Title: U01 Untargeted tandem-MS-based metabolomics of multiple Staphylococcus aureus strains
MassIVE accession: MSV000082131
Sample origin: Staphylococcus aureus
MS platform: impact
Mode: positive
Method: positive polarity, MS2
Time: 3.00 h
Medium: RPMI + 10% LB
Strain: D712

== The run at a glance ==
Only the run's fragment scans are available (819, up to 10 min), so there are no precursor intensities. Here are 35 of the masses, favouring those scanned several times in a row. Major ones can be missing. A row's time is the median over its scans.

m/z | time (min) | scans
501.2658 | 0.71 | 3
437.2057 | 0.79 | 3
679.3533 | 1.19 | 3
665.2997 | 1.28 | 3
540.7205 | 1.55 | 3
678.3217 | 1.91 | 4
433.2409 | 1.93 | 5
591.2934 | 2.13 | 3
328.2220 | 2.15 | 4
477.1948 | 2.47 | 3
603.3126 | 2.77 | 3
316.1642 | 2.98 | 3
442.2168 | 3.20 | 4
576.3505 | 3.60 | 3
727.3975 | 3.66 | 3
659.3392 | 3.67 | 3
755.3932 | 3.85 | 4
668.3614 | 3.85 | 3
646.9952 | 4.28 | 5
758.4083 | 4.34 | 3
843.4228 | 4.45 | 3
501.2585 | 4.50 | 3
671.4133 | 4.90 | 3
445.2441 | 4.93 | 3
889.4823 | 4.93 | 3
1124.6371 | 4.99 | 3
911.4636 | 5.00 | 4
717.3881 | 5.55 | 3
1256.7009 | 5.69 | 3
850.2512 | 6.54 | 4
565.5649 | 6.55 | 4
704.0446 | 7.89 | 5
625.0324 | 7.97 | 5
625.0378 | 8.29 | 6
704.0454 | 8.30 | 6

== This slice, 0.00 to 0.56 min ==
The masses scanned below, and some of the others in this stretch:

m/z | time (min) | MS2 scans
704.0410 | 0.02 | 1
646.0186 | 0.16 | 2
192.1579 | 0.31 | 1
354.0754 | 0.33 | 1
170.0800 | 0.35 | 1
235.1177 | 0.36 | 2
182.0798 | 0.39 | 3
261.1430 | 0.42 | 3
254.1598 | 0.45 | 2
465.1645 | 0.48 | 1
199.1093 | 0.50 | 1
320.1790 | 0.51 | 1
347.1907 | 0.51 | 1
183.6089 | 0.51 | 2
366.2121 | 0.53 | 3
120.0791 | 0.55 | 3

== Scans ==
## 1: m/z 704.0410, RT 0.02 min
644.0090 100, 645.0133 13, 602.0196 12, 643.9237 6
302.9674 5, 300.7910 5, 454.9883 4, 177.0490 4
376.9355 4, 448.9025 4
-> C19H22ClF3N3O20+ fits the precursor's mass; [M+H]+ of C19H21ClF3N3O20. Structure not assigned.
Fragment ions: 644.0090 C18H18ClF3NO19+ (loss of CH4N2O)

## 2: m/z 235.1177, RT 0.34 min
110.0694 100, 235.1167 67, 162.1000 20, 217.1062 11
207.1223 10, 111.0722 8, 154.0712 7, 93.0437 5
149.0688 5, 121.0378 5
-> Composition C11H15N4O2+; not identified further. (p = 1.00).
Fragment ions: 93.0437 C5H5N2+; 110.0694 C5H8N3+; 121.0378 C6H5N2O+; 149.0688 C8H9N2O+ (loss of C3H6N2O); 207.1223 C10H15N4O+ (loss of CO); 217.1062 C11H13N4O+ (loss of H2O); 235.1167 C11H15N4O2+ (precursor)

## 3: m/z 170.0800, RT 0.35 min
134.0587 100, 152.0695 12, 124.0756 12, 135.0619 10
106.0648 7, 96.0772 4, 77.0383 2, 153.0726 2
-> Level 2: pyridoxine | C8H11NO3 | [M+H]+ | Cc1ncc(CO)c(CO)c1O.
Fragment ions: 77.0383 C6H5+ (loss of C2H7NO3); 106.0648 C7H8N+ (loss of CH2O2 + H2O); 124.0756 C7H10NO+ (loss of CH2O2); 134.0587 C8H8NO+ (loss of 2 H2O); 152.0695 C8H10NO2+ (loss of H2O)

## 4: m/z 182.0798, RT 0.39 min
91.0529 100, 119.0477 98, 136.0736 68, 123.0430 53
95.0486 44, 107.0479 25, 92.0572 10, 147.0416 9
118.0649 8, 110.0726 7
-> C9H11NO3, seen as [M+H]+. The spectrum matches Tyrosine, NC(Cc1ccc(O)cc1)C(=O)O (MSI level 2).
Fragment ions: 91.0529 C7H7+ benzyl/tropylium; 95.0486 C6H7O+ (piece *c1ccc(O)cc1); 107.0479 C7H7O+ hydroxybenzyl; 119.0477 C8H7O+ (loss of CH5NO2); 123.0430 C7H7O2+ (loss of C2H5NO); 136.0736 C8H10NO+ tyrosine immonium

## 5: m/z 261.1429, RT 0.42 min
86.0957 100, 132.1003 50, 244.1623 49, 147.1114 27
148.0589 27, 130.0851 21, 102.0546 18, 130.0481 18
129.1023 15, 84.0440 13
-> Ion C11H21N2O5+, likely [M+H]+ of C11H20N2O5; structure open. (p = 0.96). Class: Carboxylic acids and derivatives.
Fragment ions: 84.0440 C4H6NO+; 86.0957 C5H12N+; 102.0546 C4H8NO2+; 129.1023 C6H13N2O+; 130.0481 C5H8NO3+; 130.0851 C6H12NO2+; 132.1003 C6H14NO2+; 147.1114 C6H15N2O2+; 148.0589 C5H10NO4+

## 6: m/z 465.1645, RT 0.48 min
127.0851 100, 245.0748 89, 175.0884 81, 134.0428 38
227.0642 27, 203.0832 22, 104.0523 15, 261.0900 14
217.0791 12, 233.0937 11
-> Ion C17H29N4O9S+, likely [M+H]+ of C17H28N4O9S; structure open. (p = 0.99).
Ranked candidates for C17H28N4O9S [M+H]+: CSCCC(NC(=O)C(C)N)C(=O)NC(CCC(=O)O)C(=O)NC(CC(=O)O)C(=O)O (in silico), p=0.22; none of these, p=0.78
Fragment ions: 104.0523 C4H10NS+; 127.0851 C6H11N2O+; 175.0884 C7H15N2OS+

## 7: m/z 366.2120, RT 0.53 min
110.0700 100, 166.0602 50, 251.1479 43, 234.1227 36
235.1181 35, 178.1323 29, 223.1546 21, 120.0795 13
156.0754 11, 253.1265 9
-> Ion C17H28N5O4+, likely [M+H]+ of C17H27N5O4; structure open. (p = 1.00).
Ranked candidates for C17H27N5O4 [M+H]+: CC(C)CC(N)C(=O)NC(Cc1cnc[nH]1)C(=O)N1CCCC1C(=O)O, p=0.47; CCC(C)C(N)C(=O)NC(Cc1cnc[nH]1)C(=O)N1CCCC1C(=O)O, p=0.11; none of these, p=0.42
Fragment ions: 110.0700 C5H8N3+; 120.0795 C8H10N+; 156.0754 C6H10N3O2+; 166.0602 C7H8N3O2+; 178.1323 C10H16N3+; 223.1546 C11H19N4O+; 234.1227 C12H16N3O2+; 235.1181 C11H15N4O2+; 251.1479 C12H19N4O2+; 253.1265 C11H17N4O3+

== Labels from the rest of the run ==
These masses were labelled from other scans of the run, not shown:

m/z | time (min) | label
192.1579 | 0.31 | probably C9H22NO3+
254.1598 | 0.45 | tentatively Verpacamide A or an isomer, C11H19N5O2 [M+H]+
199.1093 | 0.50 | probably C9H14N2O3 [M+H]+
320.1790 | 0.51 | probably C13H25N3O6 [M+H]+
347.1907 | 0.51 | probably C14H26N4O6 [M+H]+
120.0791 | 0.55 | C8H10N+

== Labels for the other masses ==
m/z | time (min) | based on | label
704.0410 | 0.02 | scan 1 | probably C19H21ClF3N3O20 [M+H]+
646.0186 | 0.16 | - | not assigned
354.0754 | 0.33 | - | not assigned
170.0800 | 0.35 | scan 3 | putatively pyridoxine, C8H11NO3 [M+H]+
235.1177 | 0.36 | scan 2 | C11H15N4O2+
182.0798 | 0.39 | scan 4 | putatively Tyrosine, C9H11NO3 [M+H]+
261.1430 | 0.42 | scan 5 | probably C11H20N2O5 [M+H]+
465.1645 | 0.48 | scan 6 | probably C17H28N4O9S [M+H]+
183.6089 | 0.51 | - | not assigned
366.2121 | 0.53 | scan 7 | probably C17H27N5O4 [M+H]+